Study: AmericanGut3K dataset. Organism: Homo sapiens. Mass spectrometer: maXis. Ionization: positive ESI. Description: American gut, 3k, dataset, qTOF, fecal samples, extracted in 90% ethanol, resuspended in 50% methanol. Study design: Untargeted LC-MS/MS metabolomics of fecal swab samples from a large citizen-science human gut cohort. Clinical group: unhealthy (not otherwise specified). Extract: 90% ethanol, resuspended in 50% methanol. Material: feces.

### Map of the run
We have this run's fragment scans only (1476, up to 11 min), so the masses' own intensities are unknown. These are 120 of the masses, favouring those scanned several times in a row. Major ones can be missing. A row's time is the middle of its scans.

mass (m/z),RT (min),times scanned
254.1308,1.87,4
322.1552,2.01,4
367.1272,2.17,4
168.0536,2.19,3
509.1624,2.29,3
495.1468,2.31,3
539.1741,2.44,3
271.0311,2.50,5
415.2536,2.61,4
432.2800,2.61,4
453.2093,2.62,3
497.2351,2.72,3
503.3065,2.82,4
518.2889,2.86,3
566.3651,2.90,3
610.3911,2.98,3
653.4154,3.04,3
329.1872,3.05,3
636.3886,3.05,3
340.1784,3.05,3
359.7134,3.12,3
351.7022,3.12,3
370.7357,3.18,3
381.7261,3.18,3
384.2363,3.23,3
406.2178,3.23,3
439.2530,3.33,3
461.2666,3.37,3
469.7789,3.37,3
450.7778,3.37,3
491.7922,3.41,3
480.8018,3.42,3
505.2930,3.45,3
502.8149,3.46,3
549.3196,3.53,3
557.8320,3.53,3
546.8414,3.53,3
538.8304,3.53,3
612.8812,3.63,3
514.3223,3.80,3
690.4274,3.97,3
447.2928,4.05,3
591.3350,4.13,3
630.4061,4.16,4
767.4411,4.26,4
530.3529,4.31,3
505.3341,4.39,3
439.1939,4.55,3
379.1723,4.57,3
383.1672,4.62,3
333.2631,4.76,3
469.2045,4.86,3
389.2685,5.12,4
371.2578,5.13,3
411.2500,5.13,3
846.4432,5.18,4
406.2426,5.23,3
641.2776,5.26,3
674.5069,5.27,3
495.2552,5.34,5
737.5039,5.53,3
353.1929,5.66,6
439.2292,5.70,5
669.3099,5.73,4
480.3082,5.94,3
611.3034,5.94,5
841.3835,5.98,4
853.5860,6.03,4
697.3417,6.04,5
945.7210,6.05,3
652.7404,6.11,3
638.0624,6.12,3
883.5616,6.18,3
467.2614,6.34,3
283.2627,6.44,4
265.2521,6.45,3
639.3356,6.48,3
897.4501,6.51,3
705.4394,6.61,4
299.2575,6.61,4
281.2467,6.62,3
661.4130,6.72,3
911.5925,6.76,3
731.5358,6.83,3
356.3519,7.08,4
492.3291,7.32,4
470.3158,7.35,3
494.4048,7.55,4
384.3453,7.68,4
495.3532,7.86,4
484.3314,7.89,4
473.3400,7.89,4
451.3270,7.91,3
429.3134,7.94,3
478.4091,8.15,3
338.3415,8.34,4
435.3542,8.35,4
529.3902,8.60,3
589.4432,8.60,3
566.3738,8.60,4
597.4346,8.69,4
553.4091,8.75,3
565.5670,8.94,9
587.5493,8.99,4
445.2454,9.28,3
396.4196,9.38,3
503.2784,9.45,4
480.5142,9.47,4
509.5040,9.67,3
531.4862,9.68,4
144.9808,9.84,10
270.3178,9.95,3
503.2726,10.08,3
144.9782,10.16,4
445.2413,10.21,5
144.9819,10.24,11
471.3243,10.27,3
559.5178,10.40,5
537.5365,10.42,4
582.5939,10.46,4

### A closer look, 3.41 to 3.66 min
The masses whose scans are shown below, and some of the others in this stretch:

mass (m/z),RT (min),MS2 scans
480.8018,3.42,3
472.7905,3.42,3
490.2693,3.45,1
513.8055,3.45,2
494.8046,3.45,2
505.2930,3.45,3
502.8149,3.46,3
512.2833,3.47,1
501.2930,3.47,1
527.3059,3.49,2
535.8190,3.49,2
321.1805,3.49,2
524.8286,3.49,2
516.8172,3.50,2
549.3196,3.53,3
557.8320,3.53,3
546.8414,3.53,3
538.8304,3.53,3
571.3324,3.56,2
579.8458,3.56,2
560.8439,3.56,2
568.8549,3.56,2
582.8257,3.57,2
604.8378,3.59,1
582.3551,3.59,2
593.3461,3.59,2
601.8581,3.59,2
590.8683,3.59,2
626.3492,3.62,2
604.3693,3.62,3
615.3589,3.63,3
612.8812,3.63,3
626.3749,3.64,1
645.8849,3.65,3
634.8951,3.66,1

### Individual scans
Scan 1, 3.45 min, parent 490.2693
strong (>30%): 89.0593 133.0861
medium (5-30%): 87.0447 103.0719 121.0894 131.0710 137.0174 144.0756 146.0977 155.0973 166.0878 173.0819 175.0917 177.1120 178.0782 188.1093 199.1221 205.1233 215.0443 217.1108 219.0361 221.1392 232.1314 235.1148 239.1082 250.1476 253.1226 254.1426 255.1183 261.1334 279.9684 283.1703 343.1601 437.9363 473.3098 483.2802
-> Fragments with one fitting formula: 144.0756 C5H10N3O2+, 133.0861 C6H13O3+, 131.0710 C6H11O3+, 89.0593 C4H9O2+, 87.0447 C4H7O2+.

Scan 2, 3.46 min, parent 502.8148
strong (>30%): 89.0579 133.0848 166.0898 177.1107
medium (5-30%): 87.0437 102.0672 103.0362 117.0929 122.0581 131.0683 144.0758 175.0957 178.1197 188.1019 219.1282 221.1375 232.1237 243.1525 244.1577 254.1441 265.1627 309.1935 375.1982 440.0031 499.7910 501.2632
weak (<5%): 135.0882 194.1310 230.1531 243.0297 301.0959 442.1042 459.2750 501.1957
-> Fragments with one fitting formula: 144.0758 C5H10N3O2+, 87.0437 C4H7O2+.

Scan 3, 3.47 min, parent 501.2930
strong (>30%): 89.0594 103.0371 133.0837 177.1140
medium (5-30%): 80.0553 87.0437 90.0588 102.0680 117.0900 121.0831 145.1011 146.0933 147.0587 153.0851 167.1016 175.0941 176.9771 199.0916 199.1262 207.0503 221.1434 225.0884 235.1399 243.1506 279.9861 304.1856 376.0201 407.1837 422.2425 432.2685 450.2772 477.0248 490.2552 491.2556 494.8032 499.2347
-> Best ion formula, uncertain: C22H45O12+. A better scan would help confirm this. Some main peaks are unassigned, so the spectrum may be mixed.

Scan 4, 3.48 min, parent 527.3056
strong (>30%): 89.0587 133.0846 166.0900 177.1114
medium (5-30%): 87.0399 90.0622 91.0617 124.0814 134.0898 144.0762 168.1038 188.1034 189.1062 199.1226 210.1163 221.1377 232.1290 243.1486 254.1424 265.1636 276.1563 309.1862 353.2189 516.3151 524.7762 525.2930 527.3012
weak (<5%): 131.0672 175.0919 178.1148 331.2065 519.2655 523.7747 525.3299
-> Best ion formula, uncertain: C24H47O12+. A better scan would help confirm this. Confidence 0.72.
Assigned peaks:
- 89.0587 C4H9O2+
- 133.0846 C6H13O3+
- 177.1114 C8H17O4+
- 221.1377 C10H21O5+
- 265.1636 C12H25O6+
- 527.3012 C24H47O12+ (precursor)

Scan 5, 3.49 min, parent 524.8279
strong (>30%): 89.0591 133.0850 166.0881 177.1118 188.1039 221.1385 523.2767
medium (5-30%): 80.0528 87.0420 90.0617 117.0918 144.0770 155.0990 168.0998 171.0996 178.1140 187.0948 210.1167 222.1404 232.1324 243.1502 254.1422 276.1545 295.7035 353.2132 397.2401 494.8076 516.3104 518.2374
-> Fragments with one fitting formula: 117.0918 C6H13O2+, 89.0591 C4H9O2+.

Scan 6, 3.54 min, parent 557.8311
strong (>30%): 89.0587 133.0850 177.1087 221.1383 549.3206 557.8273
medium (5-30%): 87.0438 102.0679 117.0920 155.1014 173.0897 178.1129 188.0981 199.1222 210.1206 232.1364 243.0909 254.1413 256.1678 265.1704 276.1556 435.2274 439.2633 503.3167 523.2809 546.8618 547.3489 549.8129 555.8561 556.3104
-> Fragments with one fitting formula: 89.0587 C4H9O2+, 87.0438 C4H7O2+.

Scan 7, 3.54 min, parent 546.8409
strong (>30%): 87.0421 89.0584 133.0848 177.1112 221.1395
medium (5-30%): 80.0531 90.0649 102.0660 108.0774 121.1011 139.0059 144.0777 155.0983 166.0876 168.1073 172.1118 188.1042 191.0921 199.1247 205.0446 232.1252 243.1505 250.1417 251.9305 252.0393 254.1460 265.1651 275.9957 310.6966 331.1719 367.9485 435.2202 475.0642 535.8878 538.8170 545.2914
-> Fragments with one fitting formula: 172.1118 C12H14N+, 121.1011 C9H13+.

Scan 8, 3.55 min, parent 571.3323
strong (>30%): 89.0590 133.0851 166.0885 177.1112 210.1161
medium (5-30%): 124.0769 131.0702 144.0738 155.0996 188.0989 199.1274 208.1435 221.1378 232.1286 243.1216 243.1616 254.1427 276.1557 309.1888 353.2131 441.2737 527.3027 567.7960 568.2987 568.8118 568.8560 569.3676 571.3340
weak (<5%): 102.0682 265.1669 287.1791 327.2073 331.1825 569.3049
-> Best ion formula, uncertain: C26H51O13+. This ion alone may not settle the call. Confidence 0.58.
Assigned peaks:
- 89.0590 C4H9O2+
- 131.0702 C6H11O3+
- 133.0851 C6H13O3+
- 177.1112 C8H17O4+
- 221.1378 C10H21O5+
- 243.1216 C12H19O5+
- 287.1791 C22H23+
- 309.1888 C14H29O7+
- 527.3027 C24H47O12+ (loss of C2H4O)
- 571.3340 C26H51O13+ (precursor)

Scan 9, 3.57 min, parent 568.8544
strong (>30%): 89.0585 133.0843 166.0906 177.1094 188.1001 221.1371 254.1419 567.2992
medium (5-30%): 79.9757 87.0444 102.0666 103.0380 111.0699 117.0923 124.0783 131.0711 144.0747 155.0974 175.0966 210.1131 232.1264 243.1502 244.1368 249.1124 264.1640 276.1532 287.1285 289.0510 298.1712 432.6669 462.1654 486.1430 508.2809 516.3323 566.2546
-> Fragments with one fitting formula: 103.0380 C4H7O3+, 89.0585 C4H9O2+, 87.0444 C4H7O2+.

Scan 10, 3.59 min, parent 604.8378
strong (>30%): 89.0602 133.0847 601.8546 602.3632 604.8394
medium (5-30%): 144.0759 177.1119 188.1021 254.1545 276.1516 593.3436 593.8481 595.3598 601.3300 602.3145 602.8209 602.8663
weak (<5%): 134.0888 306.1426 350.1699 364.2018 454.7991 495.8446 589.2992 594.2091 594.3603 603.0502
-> Fragments with one fitting formula: 144.0759 C5H10N3O2+, 89.0602 C4H9O2+.

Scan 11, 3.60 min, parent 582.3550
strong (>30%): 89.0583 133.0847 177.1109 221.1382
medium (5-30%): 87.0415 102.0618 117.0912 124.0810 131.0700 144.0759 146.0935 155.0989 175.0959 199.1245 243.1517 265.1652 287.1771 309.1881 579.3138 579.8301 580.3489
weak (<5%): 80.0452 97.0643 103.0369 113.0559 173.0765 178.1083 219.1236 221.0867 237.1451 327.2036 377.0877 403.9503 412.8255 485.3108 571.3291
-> Fragments with one fitting formula: 144.0759 C5H10N3O2+, 117.0912 C6H13O2+.

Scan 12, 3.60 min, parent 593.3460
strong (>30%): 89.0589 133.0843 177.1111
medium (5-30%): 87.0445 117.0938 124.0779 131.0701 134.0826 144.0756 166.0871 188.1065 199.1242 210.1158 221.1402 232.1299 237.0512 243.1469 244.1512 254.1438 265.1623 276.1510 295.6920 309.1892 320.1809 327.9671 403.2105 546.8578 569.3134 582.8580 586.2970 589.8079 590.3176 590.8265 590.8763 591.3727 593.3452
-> Fragments with one fitting formula: 144.0756 C5H10N3O2+, 89.0589 C4H9O2+, 87.0445 C4H7O2+.

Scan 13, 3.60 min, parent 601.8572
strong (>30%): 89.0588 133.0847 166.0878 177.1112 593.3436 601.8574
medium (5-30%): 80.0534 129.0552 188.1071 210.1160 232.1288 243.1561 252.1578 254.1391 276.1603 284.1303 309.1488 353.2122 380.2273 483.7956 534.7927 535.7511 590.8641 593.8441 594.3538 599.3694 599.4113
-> Fragments with one fitting formula: 129.0552 C6H9O3+, 89.0588 C4H9O2+.

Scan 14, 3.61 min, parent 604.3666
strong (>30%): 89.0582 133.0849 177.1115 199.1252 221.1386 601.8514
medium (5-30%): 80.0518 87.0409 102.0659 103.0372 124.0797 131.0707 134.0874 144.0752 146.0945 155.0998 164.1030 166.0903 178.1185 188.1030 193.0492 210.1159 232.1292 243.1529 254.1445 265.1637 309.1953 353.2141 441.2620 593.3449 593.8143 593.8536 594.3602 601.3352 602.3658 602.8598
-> Best ion formula, uncertain: C30H54NO11+. A better scan would help confirm this.

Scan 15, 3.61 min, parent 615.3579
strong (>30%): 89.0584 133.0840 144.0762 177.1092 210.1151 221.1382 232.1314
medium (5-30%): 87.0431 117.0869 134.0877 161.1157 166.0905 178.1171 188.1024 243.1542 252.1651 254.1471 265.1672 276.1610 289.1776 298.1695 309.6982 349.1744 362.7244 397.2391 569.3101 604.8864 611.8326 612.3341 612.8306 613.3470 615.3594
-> Best ion formula, uncertain: C28H55O14+. This ion alone may not settle the call. Some main peaks are unassigned, so the spectrum may be mixed.

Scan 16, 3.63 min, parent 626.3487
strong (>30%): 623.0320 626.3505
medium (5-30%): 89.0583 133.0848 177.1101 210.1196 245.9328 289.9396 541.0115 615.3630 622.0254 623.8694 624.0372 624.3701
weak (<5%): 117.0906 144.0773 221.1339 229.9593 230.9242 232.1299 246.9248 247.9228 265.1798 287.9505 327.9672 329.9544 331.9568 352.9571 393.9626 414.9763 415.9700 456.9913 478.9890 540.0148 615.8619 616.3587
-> Best ion formula, uncertain: C30H53NNaO11+. This ion alone may not settle the call. Some main peaks are unassigned, so the spectrum may be mixed.

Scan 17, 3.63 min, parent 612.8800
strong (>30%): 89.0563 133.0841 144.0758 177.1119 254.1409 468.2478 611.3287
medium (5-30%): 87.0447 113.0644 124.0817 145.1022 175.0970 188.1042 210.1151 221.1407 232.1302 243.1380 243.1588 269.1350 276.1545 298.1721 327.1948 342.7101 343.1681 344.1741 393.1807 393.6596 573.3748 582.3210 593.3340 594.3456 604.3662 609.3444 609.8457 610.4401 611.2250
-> Fragments with one fitting formula: 144.0758 C5H10N3O2+, 87.0447 C4H7O2+.

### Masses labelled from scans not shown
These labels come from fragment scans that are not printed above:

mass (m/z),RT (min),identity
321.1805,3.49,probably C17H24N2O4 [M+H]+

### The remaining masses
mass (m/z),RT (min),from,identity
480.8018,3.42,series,"likely an ethoxylated polymer, one of a series with steps of C2H4O"
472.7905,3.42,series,"likely an ethoxylated polymer, one of a series with steps of C2H4O"
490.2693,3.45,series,"likely an ethoxylated polymer, one of a series with steps of C2H4O"
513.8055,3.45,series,"likely an ethoxylated polymer, one of a series with steps of C2H4O"
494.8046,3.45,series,"likely an ethoxylated polymer, one of a series with steps of C2H4O"
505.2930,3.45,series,"likely an ethoxylated polymer, one of a series with steps of C2H4O"
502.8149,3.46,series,"likely an ethoxylated polymer, one of a series with steps of C2H4O"
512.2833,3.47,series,"likely an ethoxylated polymer, one of a series with steps of C2H4O"
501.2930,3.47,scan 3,"tentatively C22H45O12+ (the spectrum may be mixed), in a PEG-type series, so probably a contaminant"
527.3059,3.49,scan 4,"tentatively C24H47O12+, in a PEG-type series, so probably a contaminant"
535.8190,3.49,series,"likely an ethoxylated polymer, one of a series with steps of C2H4O"
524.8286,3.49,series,"likely an ethoxylated polymer, one of a series with steps of C2H4O"
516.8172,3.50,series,"likely an ethoxylated polymer, one of a series with steps of C2H4O"
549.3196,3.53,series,"likely an ethoxylated polymer, one of a series with steps of C2H4O"
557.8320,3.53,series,"likely an ethoxylated polymer, one of a series with steps of C2H4O"
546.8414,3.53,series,"likely an ethoxylated polymer, one of a series with steps of C2H4O"
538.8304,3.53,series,"likely an ethoxylated polymer, one of a series with steps of C2H4O"
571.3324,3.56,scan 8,"tentatively C26H51O13+, in a PEG-type series, so probably a contaminant"
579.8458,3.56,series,"likely an ethoxylated polymer, one of a series with steps of C2H4O"
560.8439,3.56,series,"likely an ethoxylated polymer, one of a series with steps of C2H4O"
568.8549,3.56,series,"likely an ethoxylated polymer, one of a series with steps of C2H4O"
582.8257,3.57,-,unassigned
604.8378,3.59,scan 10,unassigned
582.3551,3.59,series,"likely an ethoxylated polymer, one of a series with steps of C2H4O"
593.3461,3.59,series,"likely an ethoxylated polymer, one of a series with steps of C2H4O"
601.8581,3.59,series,"likely an ethoxylated polymer, one of a series with steps of C2H4O"
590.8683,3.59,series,"likely an ethoxylated polymer, one of a series with steps of C2H4O"
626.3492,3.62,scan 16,tentatively C30H53NNaO11+ (the spectrum may be mixed)
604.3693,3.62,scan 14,"tentatively C30H54NO11+, in a PEG-type series, so probably a contaminant"
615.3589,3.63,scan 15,"tentatively C28H55O14+ (the spectrum may be mixed), in a PEG-type series, so probably a contaminant"
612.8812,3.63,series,"likely an ethoxylated polymer, one of a series with steps of C2H4O"
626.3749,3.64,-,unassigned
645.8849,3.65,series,"likely an ethoxylated polymer, one of a series with steps of C2H4O"
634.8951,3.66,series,"likely an ethoxylated polymer, one of a series with steps of C2H4O"